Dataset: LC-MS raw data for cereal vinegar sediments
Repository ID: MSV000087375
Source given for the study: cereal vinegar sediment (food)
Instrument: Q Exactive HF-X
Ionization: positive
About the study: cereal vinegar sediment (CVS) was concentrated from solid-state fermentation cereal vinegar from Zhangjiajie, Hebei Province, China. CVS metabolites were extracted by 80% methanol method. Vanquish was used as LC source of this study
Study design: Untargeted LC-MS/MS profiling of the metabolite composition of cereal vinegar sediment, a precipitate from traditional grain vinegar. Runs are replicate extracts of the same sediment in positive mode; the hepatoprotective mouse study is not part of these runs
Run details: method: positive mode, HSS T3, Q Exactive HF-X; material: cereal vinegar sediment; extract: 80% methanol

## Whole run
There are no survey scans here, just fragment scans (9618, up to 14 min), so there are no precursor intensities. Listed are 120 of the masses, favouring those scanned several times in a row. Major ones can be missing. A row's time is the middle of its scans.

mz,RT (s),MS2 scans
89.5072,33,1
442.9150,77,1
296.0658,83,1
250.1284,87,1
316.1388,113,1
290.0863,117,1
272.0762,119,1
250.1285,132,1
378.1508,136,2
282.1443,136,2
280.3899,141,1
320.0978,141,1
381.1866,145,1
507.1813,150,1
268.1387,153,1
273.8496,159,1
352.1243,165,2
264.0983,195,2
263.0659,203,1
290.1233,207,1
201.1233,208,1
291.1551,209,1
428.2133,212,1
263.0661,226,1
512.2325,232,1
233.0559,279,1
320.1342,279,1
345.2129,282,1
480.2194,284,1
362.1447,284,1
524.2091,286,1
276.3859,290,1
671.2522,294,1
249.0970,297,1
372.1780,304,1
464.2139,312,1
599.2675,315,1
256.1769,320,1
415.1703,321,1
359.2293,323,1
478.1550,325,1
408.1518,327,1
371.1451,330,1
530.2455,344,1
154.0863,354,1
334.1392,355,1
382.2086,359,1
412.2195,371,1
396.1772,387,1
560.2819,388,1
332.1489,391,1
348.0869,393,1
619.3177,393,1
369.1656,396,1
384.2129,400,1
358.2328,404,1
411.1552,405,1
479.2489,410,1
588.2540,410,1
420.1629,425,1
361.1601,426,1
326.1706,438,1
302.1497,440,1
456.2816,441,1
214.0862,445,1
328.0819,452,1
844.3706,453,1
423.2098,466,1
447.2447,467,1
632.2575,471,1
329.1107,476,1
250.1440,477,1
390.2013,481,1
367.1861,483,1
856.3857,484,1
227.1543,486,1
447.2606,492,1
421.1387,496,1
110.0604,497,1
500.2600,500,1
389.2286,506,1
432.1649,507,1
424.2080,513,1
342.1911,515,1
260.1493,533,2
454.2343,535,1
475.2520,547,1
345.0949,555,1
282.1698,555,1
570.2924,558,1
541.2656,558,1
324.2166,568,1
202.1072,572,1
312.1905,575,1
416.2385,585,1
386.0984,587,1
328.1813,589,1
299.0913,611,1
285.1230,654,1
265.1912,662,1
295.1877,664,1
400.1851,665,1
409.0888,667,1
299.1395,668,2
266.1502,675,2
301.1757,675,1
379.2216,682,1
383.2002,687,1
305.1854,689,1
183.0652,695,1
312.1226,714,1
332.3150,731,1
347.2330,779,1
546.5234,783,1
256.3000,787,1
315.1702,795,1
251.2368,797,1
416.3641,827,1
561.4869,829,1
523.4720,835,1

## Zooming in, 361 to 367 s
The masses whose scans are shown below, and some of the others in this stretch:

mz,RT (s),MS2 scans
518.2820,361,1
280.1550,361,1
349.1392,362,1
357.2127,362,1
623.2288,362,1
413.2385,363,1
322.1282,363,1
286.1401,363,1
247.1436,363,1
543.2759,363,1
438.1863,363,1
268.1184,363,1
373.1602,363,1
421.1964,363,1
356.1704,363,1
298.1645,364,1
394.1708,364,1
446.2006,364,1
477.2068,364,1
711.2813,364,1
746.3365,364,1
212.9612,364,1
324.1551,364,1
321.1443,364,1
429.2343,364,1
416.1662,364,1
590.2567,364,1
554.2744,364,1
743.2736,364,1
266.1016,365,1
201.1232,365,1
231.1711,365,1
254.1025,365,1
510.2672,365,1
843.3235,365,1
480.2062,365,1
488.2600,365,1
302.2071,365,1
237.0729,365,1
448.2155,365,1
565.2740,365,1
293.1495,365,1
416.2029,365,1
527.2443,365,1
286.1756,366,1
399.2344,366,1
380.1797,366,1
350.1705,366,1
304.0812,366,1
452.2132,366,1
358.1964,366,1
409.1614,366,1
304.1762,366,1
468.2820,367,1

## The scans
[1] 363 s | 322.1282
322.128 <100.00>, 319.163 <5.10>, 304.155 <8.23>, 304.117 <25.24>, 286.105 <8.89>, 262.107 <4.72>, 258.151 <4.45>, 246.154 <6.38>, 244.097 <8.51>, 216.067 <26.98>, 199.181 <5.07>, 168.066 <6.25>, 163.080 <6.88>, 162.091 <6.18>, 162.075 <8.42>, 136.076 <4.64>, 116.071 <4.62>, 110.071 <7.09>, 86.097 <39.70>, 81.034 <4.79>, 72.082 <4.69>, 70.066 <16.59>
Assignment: Ion formula C16H20NO6+; adduct and structure open.

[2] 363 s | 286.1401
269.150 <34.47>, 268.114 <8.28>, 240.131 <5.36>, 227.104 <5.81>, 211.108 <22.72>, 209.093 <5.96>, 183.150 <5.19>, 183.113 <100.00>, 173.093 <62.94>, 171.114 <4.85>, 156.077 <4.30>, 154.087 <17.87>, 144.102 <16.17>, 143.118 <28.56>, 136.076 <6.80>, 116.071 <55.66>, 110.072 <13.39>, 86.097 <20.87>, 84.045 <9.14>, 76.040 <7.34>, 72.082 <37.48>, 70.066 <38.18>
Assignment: Ion C12H20N3O5+, likely [M+H]+ of C12H19N3O5; structure open. (p = 0.97).
Peak formulas, by exact mass:
227.104 C10H15N2O4+ (loss of C2H5NO)
211.108 C10H15N2O3+ (loss of C2H5NO2)
209.093 C10H13N2O3+ (loss of C2H7NO2)
183.150 C10H19N2O+ (loss of C2HNO4)
183.113 C9H15N2O2+ (loss of C3H5NO3)
173.093 C7H13N2O3+ (loss of C5H7NO2)
171.114 C8H15N2O2+ (loss of C4H5NO3)
156.077 C6H10N3O2+ (loss of C6H10O3)
154.087 C8H12NO2+ (loss of C4H8N2O3)
144.102 C7H14NO2+ (loss of C5H6N2O3)
143.118 C7H15N2O+ (loss of C5H5NO4)
136.076 C8H10NO+ (loss of C4H10N2O4)
116.071 C5H10NO2+ (loss of C7H10N2O3)
110.072 C5H8N3+ (loss of C7H12O5)
86.097 C5H12N+
84.045 C4H6NO+
76.040 C2H6NO2+
72.082 C4H10N+
70.066 C4H8N+

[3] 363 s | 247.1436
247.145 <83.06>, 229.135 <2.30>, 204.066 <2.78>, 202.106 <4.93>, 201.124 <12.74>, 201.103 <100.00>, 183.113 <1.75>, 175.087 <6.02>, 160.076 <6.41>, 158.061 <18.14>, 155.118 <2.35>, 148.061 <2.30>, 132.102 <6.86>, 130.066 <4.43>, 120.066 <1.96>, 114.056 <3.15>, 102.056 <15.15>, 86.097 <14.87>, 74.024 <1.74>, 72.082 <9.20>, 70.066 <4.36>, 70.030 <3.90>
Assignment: Tentative composition C14H19N2O2+. (p = 0.52).
Peak formulas, by exact mass:
247.145 C14H19N2O2+ precursor
201.103 C12H13N2O+ (loss of C2H6O)
175.087 C10H11N2O+ (loss of C4H8O)
160.076 C10H10NO+ (loss of C4H9NO)
158.061 C10H8NO+ (loss of C4H11NO)
132.102 C6H14NO2+ (loss of C8H5N)
130.066 C9H8N+ (loss of C5H11NO2)
102.056 C4H8NO2+ (loss of C10H11N)
86.097 C5H12N+ (loss of C9H7NO2)
72.082 C4H10N+ (loss of C10H9NO2)
70.066 C4H8N+ (loss of C10H11NO2)

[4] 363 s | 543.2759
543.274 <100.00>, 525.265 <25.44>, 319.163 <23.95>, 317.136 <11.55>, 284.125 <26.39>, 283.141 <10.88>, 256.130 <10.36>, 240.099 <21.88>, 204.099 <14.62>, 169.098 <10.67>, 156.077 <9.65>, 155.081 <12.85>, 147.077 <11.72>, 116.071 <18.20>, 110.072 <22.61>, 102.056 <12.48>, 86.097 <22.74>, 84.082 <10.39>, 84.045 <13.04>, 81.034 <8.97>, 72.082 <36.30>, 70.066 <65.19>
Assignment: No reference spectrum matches. No confident formula. Small ions: 169.098 C8H13N2O2+, 156.077 C6H10N3O2+, 147.077 C5H11N2O3+, 116.071 C5H10NO2+, 110.072 C5H8N3+, 102.056 C4H8NO2+, 86.097 C5H12N+, 84.082 C5H10N+, 84.045 C4H6NO+, 81.034 C5H5O+, 72.082 C4H10N+, 70.066 C4H8N+. Often a marker: 110.072 (histidine immonium), 86.097 (leucine or isoleucine immonium), 84.082 (lysine or pipecolate immonium); isomers are possible.

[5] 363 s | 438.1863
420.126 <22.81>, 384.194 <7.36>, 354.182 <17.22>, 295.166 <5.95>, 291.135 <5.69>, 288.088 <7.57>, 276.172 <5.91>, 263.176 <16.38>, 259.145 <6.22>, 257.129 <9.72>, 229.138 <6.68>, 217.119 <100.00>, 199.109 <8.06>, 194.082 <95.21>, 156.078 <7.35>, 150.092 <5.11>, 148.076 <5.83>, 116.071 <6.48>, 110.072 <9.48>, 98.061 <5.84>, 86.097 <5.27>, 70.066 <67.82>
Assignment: Tentative composition C18H29N3NaO8+. Another ion of the same compound would help confirm this. (p = 0.60).
Peak formulas, by exact mass:
295.166 C15H23N2O4+ (loss of C3H6NNaO4)
291.135 C15H19N2O4+
288.088 C15H14NO5+
276.172 C15H22N3O2+ (loss of C3H7NaO6)
263.176 C15H23N2O2+ (loss of C3H6NNaO6)
259.145 C15H19N2O2+
257.129 C15H17N2O2+
217.119 C9H17N2O4+
199.109 C9H15N2O3+
194.082 C10H12NO3+
156.078 C6H10N3O2+
150.092 C9H12NO+
148.076 C9H10NO+
116.071 C5H10NO2+
110.072 C5H8N3+
98.061 C5H8NO+
86.097 C5H12N+
70.066 C4H8N+

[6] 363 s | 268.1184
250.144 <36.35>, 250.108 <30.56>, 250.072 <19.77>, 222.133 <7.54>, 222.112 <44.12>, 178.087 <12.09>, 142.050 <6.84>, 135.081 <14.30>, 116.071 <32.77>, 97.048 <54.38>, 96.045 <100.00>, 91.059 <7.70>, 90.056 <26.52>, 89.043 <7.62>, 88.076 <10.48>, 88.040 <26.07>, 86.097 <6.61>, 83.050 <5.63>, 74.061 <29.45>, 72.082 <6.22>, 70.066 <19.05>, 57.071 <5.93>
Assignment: Ion C13H18NO5+, likely [M+H]+ of C13H17NO5; structure open. (p = 0.88).
Peak formulas, by exact mass:
250.108 C13H16NO4+ (loss of H2O)
178.087 C10H12NO2+ (loss of C3H6O3)
142.050 C6H8NO3+ (loss of C7H10O2)
135.081 C9H11O+ (loss of C4H7NO4)
116.071 C5H10NO2+ (loss of C8H8O3)
96.045 C5H6NO+ (loss of C8H12O4)
90.056 C3H8NO2+ (loss of C10H10O3)
88.076 C4H10NO+ (loss of C9H8O4)
88.040 C3H6NO2+ (loss of C10H12O3)
86.097 C5H12N+ (loss of C8H6O5)
83.050 C5H7O+ (loss of C8H11NO4)
74.061 C3H8NO+ (loss of C10H10O4)
72.082 C4H10N+ (loss of C9H8O5)
70.066 C4H8N+ (loss of C9H10O5)
57.071 C4H9+

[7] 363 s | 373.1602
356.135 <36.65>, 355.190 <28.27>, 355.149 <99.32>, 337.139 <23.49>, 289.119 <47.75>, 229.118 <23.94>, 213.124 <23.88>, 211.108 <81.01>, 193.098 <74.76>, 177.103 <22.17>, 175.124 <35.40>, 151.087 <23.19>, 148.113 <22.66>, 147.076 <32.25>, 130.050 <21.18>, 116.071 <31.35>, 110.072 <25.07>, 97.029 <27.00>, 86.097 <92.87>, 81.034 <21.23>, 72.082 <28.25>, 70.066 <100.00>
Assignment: Tentative composition C16H25N2O8+. Another ion of the same compound would help confirm this. (p = 0.87).
Peak formulas, by exact mass:
356.135 C16H22NO8+ (loss of NH3)
289.119 C15H17N2O4+
213.124 C10H17N2O3+ (loss of C6H8O5)
211.108 C10H15N2O3+ (loss of C6H10O5)
193.098 C10H13N2O2+ (loss of C6H12O6)
177.103 C10H13N2O+ (loss of C6H12O7)
175.124 C11H15N2+ (loss of C5H10O8)
151.087 C8H11N2O+
148.113 C10H14N+
147.076 C5H11N2O3+
130.050 C5H8NO3+
116.071 C5H10NO2+
97.029 C5H5O2+
86.097 C5H12N+
81.034 C5H5O+
72.082 C4H10N+
70.066 C4H8N+

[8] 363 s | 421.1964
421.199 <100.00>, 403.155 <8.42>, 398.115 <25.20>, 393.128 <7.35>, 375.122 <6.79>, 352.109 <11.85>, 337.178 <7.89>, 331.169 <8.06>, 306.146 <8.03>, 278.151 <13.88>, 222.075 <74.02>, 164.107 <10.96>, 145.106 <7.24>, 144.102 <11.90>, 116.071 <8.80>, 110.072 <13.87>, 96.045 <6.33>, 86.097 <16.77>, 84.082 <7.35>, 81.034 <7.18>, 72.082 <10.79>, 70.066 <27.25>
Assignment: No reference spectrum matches. No confident formula. Small ions: 116.071 C5H10NO2+, 110.072 C5H8N3+, 96.045 C5H6NO+, 86.097 C5H12N+, 84.082 C5H10N+, 81.034 C5H5O+, 72.082 C4H10N+, 70.066 C4H8N+. Often a marker: 110.072 (histidine immonium), 86.097 (leucine or isoleucine immonium), 70.066 (proline immonium); isomers are possible.

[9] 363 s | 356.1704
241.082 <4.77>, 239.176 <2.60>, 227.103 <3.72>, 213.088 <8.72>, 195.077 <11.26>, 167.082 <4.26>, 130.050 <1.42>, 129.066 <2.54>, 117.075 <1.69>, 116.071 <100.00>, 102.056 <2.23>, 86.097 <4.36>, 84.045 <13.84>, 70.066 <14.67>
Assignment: Tentative composition C17H26NO7+. Another ion of the same compound would help confirm this. (p = 0.85).
Peak formulas, by exact mass:
116.071 C5H10NO2+
86.097 C5H12N+
84.045 C4H6NO+
70.066 C4H8N+

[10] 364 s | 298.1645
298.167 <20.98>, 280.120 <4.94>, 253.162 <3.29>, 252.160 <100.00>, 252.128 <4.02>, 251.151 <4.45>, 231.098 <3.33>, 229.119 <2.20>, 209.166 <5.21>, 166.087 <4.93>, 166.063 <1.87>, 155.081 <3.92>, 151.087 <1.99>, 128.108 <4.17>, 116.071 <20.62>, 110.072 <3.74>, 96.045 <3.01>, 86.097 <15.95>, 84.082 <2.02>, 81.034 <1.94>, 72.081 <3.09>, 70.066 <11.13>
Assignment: Ion C15H24NO5+, likely [M+H]+ of C15H23NO5; structure open. (p = 0.86).
Peak formulas, by exact mass:
298.167 C15H24NO5+ precursor
252.160 C14H22NO3+ (loss of CH2O2)
166.087 C9H12NO2+ (loss of C6H12O3)
128.108 C7H14NO+ (loss of C8H10O4)
116.071 C5H10NO2+ (loss of C10H14O3)
86.097 C5H12N+
70.066 C4H8N+

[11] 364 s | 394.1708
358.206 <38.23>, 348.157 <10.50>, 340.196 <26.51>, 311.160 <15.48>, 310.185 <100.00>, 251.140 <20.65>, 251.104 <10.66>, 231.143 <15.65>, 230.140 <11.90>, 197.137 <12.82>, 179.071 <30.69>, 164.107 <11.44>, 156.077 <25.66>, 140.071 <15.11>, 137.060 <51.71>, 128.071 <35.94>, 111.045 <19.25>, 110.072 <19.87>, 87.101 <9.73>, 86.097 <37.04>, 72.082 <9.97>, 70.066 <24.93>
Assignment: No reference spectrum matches. No confident formula. Neutral losses: C12H20O10 to 70.066. Small ions: 156.077 C6H10N3O2+, 140.071 C7H10NO2+, 128.071 C6H10NO2+, 111.045 C6H7O2+, 110.072 C5H8N3+, 86.097 C5H12N+, 72.082 C4H10N+, 70.066 C4H8N+. Often a marker: 110.072 (histidine immonium), 86.097 (leucine or isoleucine immonium), 70.066 (proline immonium); isomers are possible.

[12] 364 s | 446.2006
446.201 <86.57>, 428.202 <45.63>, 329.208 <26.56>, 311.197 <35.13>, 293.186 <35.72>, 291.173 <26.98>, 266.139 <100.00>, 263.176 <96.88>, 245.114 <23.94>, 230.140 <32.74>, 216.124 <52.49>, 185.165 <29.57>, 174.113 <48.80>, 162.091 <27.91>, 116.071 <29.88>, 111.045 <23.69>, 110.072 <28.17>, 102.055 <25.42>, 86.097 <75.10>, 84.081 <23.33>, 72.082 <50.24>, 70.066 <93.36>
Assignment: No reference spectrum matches. No confident formula. Neutral losses: C6H12O6 to 266.139. Small ions: 116.071 C5H10NO2+, 111.045 C6H7O2+, 110.072 C5H8N3+, 102.055 C4H8NO2+, 86.097 C5H12N+, 84.081 C5H10N+, 72.082 C4H10N+, 70.066 C4H8N+. Often a marker: 110.072 (histidine immonium), 86.097 (leucine or isoleucine immonium), 84.081 (lysine or pipecolate immonium); isomers are possible.

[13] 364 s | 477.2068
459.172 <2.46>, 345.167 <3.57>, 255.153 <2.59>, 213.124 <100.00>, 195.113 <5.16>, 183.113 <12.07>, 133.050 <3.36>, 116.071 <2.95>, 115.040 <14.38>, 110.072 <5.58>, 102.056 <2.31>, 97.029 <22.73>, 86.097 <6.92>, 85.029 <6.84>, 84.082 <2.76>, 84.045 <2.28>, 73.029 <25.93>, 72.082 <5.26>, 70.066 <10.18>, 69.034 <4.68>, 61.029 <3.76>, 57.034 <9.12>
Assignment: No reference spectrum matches. Ranked ion formulas (unconfirmed): C20H33N2O11+, score 0.30. Small ions: 115.040 C5H7O3+, 110.072 C5H8N3+, 97.029 C5H5O2+, 86.097 C5H12N+, 85.029 C4H5O2+, 73.029 C3H5O2+, 72.082 C4H10N+, 70.066 C4H8N+, 57.034 C3H5O+.

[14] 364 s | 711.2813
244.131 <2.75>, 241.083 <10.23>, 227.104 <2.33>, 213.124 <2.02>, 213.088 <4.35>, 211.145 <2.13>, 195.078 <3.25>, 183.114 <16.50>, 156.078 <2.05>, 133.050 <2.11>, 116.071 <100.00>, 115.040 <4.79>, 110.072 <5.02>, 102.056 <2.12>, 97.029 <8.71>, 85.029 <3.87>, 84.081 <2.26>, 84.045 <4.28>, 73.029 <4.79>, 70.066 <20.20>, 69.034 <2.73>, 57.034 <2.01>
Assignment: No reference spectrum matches. No confident formula. Small ions: 116.071 C5H10NO2+, 110.072 C5H8N3+, 97.029 C5H5O2+, 70.066 C4H8N+. Often a marker: 70.066 (proline immonium); isomers are possible.

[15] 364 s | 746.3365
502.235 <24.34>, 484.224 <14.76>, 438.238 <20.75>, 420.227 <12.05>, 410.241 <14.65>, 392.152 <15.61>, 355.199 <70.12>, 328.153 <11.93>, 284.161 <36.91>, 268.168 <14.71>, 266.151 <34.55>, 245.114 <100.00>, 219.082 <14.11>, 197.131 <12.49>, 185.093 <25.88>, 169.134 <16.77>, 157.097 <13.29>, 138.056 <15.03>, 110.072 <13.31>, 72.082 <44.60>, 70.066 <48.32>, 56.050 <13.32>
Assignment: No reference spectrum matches. No confident formula. Small ions: 138.056 C7H8NO2+, 110.072 C5H8N3+, 72.082 C4H10N+, 70.066 C4H8N+, 56.050 C3H6N+. Often a marker: 70.066 (proline immonium); isomers are possible.

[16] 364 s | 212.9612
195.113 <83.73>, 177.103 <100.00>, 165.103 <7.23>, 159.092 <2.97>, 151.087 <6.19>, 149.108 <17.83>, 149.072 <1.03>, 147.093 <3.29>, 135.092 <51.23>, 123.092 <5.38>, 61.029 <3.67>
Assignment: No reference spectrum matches. No confident formula.

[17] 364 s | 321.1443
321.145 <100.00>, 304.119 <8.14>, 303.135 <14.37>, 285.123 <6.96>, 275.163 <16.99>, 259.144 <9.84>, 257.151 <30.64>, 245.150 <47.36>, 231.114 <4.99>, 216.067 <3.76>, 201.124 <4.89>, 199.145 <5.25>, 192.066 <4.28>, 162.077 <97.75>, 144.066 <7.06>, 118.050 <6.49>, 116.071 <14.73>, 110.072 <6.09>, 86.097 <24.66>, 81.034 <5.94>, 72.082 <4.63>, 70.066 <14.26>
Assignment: Tentative composition C16H21N2O5+. (p = 0.84).
Peak formulas, by exact mass:
321.145 C16H21N2O5+ precursor
304.119 C16H18NO5+ (loss of NH3)
303.135 C16H19N2O4+ (loss of H2O)
231.114 C13H15N2O2+ (loss of C3H6O3)
201.124 C9H17N2O3+ (loss of C7H4O2)
192.066 C10H10NO3+ (loss of C6H11NO2)
162.077 C6H12NO4+ (loss of C10H9NO)
144.066 C6H10NO3+ (loss of C10H11NO2)
118.050 C4H8NO3+
116.071 C5H10NO2+
86.097 C5H12N+
81.034 C5H5O+
72.082 C4H10N+
70.066 C4H8N+

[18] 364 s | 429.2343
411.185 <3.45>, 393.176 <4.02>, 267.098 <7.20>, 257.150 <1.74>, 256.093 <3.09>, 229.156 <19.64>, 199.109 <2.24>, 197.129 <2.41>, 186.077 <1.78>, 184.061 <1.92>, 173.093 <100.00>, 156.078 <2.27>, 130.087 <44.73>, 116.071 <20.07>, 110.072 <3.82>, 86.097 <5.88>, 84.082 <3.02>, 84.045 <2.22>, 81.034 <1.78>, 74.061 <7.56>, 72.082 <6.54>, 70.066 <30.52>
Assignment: Ion C19H33N4O7+, likely [M+H]+ of C19H32N4O7; structure open. (p = 0.95).
Peak formulas, by exact mass:
267.098 C12H15N2O5+ (loss of C7H18N2O2)
229.156 C11H21N2O3+
173.093 C7H13N2O3+
130.087 C6H12NO2+
116.071 C5H10NO2+
86.097 C5H12N+
74.061 C3H8NO+
72.082 C4H10N+
70.066 C4H8N+

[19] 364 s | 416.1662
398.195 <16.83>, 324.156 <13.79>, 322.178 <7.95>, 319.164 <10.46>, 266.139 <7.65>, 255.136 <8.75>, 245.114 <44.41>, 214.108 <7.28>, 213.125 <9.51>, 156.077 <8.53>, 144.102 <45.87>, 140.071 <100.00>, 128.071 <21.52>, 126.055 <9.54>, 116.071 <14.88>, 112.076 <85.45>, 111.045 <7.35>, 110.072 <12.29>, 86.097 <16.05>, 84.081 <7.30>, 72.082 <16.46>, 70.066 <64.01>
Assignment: Tentative composition C17H26N3O9+. (p = 0.56).
Peak formulas, by exact mass:
324.156 C15H22N3O5+ (loss of C2H4O4)
266.139 C14H20NO4+ (loss of C3H6N2O5)
245.114 C10H17N2O5+ (loss of C7H9NO4)
214.108 C10H16NO4+
213.125 C10H17N2O3+
156.077 C6H10N3O2+
144.102 C7H14NO2+
140.071 C7H10NO2+
128.071 C6H10NO2+
126.055 C6H8NO2+
116.071 C5H10NO2+
112.076 C6H10NO+
111.045 C6H7O2+
110.072 C5H8N3+
86.097 C5H12N+
84.081 C5H10N+
72.082 C4H10N+
70.066 C4H8N+

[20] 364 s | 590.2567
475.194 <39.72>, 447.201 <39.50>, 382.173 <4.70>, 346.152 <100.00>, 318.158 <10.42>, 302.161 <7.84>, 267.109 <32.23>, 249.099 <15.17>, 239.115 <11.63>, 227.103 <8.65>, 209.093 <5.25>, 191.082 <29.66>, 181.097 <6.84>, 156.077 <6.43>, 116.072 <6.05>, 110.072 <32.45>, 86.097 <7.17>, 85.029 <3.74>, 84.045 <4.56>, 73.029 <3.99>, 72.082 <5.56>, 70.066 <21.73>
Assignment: Ion C26H36N7O9+, likely [M+H]+ of C26H35N7O9; structure open. (p = 0.90).
Peak formulas, by exact mass:
475.194 C21H27N6O7+ (loss of C5H9NO2)
447.201 C20H27N6O6+ (loss of C6H9NO3)
382.173 C16H24N5O6+
318.158 C15H20N5O3+
302.161 C14H24NO6+
227.103 C10H15N2O4+
209.093 C10H13N2O3+
191.082 C10H11N2O2+
181.097 C9H13N2O2+
156.077 C6H10N3O2+
116.072 C5H10NO2+
110.072 C5H8N3+
86.097 C5H12N+
84.045 C4H6NO+
72.082 C4H10N+
70.066 C4H8N+

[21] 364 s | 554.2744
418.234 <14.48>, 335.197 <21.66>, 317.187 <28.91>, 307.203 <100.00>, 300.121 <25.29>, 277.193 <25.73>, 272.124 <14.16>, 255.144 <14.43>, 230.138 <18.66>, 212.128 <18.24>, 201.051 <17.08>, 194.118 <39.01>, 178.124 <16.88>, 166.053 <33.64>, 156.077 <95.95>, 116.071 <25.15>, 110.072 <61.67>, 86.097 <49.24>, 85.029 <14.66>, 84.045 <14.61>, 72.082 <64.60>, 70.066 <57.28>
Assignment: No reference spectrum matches. No confident formula. Small ions: 156.077 C6H10N3O2+, 116.071 C5H10NO2+, 110.072 C5H8N3+, 86.097 C5H12N+, 85.029 C4H5O2+, 84.045 C4H6NO+, 72.082 C4H10N+, 70.066 C4H8N+. Often a marker: 110.072 (histidine immonium), 86.097 (leucine or isoleucine immonium), 70.066 (proline immonium); isomers are possible.

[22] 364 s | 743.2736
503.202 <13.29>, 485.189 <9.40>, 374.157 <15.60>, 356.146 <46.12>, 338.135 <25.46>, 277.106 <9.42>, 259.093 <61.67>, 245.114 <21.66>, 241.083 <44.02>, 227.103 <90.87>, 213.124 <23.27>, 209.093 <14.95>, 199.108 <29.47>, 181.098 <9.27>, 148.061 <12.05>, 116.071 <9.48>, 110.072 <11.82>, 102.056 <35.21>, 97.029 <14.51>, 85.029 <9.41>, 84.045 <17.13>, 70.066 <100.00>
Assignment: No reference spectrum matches. Ranked ion formulas (unconfirmed): C28H48N4O17P+, score 0.09. Small ions: 148.061 C5H10NO4+, 116.071 C5H10NO2+, 110.072 C5H8N3+, 102.056 C4H8NO2+, 97.029 C5H5O2+, 85.029 C4H5O2+, 84.045 C4H6NO+, 70.066 C4H8N+. Often a marker: 84.045 (glutamate or glutamine fragment), 70.066 (proline immonium); isomers are possible.

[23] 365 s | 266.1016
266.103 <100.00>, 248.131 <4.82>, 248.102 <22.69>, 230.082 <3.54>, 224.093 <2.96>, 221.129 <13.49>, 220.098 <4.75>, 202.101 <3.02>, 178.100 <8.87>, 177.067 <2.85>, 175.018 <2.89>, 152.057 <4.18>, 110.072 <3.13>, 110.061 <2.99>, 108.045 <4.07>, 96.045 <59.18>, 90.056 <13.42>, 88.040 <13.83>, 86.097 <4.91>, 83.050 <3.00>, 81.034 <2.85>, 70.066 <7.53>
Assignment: Tentative composition C13H16NO5+. (p = 0.72).
Peak formulas, by exact mass:
266.103 C13H16NO5+ precursor
230.082 C13H12NO3+ (loss of 2 H2O)
224.093 C11H14NO4+ (loss of C2H2O)
220.098 C12H14NO3+ (loss of CH2O2)
178.100 C11H14O2+•
110.061 C6H8NO+ (loss of C7H8O4)
108.045 C6H6NO+ (loss of C7H10O4)
96.045 C5H6NO+ (loss of C8H10O4)
90.056 C3H8NO2+ (loss of C10H8O3)
88.040 C3H6NO2+ (loss of C10H10O3)
86.097 C5H12N+ (loss of C8H4O5)
83.050 C5H7O+ (loss of C8H9NO4)
81.034 C5H5O+ (loss of C8H11NO4)
70.066 C4H8N+ (loss of C9H8O5)

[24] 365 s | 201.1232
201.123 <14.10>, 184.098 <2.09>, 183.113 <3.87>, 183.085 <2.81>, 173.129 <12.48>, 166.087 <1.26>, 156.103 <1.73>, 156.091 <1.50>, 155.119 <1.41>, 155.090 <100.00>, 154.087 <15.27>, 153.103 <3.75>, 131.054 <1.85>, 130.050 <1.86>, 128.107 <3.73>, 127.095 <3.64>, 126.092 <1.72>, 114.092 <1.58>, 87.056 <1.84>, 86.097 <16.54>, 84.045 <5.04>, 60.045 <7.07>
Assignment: Ion formula C9H17N2O3+; adduct and structure open. Some main peaks are unassigned, so the spectrum may be mixed.

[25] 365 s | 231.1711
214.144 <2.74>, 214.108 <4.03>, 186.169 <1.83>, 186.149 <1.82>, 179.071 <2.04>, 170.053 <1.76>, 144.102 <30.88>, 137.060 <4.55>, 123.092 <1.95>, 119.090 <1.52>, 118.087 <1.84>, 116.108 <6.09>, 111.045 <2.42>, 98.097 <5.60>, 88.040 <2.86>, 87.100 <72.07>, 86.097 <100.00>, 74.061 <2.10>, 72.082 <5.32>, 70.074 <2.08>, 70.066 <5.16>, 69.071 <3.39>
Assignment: Ion formula C11H23N2O3+; adduct and structure open. (p = 1.00).
Peak formulas, by exact mass:
144.102 C7H14NO2+ (loss of C4H9NO)
116.108 C6H14NO+ (loss of C5H9NO2)
98.097 C6H12N+ (loss of C5H11NO3)
86.097 C5H12N+ (loss of C6H11NO3)
72.082 C4H10N+ (loss of C7H13NO3)
70.066 C4H8N+ (loss of C7H15NO3)

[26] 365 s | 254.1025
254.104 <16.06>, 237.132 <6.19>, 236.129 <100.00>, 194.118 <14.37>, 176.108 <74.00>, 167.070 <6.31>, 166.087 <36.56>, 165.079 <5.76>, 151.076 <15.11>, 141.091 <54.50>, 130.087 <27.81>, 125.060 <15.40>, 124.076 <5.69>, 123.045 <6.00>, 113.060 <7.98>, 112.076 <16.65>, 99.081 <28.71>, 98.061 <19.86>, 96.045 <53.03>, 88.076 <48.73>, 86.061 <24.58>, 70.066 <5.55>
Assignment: Ion C12H16NO5+, likely [M+H]+ of C12H15NO5; structure open. (p = 0.84).
Peak formulas, by exact mass:
254.104 C12H16NO5+ precursor
176.108 C11H14NO+ (loss of CH2O4)
167.070 C9H11O3+ (loss of C3H5NO2)
166.087 C9H12NO2+ (loss of C3H4O3)
151.076 C9H11O2+ (loss of C3H5NO3)
141.091 C8H13O2+ (loss of C4H3NO3)
130.087 C6H12NO2+ (loss of C6H4O3)
125.060 C7H9O2+ (loss of C5H7NO3)
124.076 C7H10NO+ (loss of C5H6O4)
123.045 C7H7O2+ (loss of C5H9NO3)
113.060 C6H9O2+ (loss of C6H7NO3)
112.076 C6H10NO+ (loss of C6H6O4)
99.081 C6H11O+ (loss of C6H5NO4)
98.061 C5H8NO+ (loss of C7H8O4)
96.045 C5H6NO+ (loss of C7H10O4)
88.076 C4H10NO+ (loss of C8H6O4)
86.061 C4H8NO+ (loss of C8H8O4)
70.066 C4H8N+ (loss of C8H8O5)

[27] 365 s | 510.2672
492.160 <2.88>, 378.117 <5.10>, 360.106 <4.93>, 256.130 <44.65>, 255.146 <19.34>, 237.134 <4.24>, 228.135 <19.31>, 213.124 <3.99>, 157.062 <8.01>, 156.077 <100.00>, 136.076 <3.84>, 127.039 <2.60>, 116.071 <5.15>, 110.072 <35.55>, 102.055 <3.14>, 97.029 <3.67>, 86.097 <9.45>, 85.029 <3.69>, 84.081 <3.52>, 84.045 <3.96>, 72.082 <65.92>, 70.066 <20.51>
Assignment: Ion C22H36N7O7+, likely [M+H]+ of C22H35N7O7; structure open. (p = 0.83).
Peak formulas, by exact mass:
256.130 C11H18N3O4+
237.134 C10H21O6+
228.135 C10H18N3O3+
157.062 C6H9N2O3+
156.077 C6H10N3O2+
116.071 C5H10NO2+
110.072 C5H8N3+
86.097 C5H12N+
72.082 C4H10N+
70.066 C4H8N+

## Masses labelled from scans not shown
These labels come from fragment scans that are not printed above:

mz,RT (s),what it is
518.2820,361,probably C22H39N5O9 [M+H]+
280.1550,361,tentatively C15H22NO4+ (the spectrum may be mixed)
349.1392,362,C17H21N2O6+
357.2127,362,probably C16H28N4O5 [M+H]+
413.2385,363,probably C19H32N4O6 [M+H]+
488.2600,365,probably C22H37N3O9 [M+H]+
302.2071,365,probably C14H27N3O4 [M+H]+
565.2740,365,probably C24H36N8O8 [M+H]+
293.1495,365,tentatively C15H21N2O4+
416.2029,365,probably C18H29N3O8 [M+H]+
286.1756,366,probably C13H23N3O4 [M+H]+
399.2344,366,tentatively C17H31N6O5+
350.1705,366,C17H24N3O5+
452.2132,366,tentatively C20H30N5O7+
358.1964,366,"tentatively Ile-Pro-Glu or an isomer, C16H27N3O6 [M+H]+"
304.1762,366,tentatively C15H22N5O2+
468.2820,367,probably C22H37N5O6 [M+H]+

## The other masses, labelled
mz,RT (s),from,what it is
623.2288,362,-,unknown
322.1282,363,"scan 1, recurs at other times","probably C16H20NO6+ (perhaps background, or a peak's tail)"
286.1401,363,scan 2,probably C12H19N3O5 [M+H]+
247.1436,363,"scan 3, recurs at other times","tentatively C14H19N2O2+ (perhaps background, or a peak's tail)"
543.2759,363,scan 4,unknown
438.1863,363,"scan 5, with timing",probably [M+Na]+ of the molecule that gives 416.2029 (C18H29N3O8)
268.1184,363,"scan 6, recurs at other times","probably C13H17NO5 [M+H]+ (perhaps background, or a peak's tail)"
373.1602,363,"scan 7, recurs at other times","tentatively C16H25N2O8+ (perhaps background, or a peak's tail)"
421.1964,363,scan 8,unknown
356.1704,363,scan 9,tentatively C17H26NO7+
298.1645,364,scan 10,probably C15H23NO5 [M+H]+
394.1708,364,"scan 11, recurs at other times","unknown (perhaps background, or a peak's tail)"
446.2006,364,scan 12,unknown
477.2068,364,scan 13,unknown
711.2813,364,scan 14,unknown
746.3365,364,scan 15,unknown
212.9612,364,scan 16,unknown
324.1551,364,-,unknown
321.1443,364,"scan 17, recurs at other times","tentatively C16H21N2O5+ (perhaps background, or a peak's tail)"
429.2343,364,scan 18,probably C19H32N4O7 [M+H]+
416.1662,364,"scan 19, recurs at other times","tentatively C17H26N3O9+ (perhaps background, or a peak's tail)"
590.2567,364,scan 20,probably C26H35N7O9 [M+H]+
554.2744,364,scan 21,unknown
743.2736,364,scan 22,unknown
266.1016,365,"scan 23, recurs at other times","tentatively C13H16NO5+ (perhaps background, or a peak's tail)"
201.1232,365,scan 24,probably C9H17N2O3+ (the spectrum may be mixed)
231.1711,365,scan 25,C11H23N2O3+
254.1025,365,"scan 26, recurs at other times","probably C12H15NO5 [M+H]+ (perhaps background, or a peak's tail)"
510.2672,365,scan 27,probably C22H35N7O7 [M+H]+
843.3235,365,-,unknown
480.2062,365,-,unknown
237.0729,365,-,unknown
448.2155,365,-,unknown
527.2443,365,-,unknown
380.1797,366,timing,probably [M+Na]+ of the molecule that gives 358.1964 (tentatively Ile-Pro-Glu or an isomer)
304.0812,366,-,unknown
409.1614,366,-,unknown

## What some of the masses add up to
- At 365 s, 2 masses probably come from one molecule, C18H29N3O8: 416.2029 [M+H]+ and 438.1863 [M+Na]+.
- At 366 s, 2 masses probably come from one molecule, tentatively Ile-Pro-Glu or an isomer (C16H27N3O6): 358.1964 [M+H]+ and 380.1797 [M+Na]+.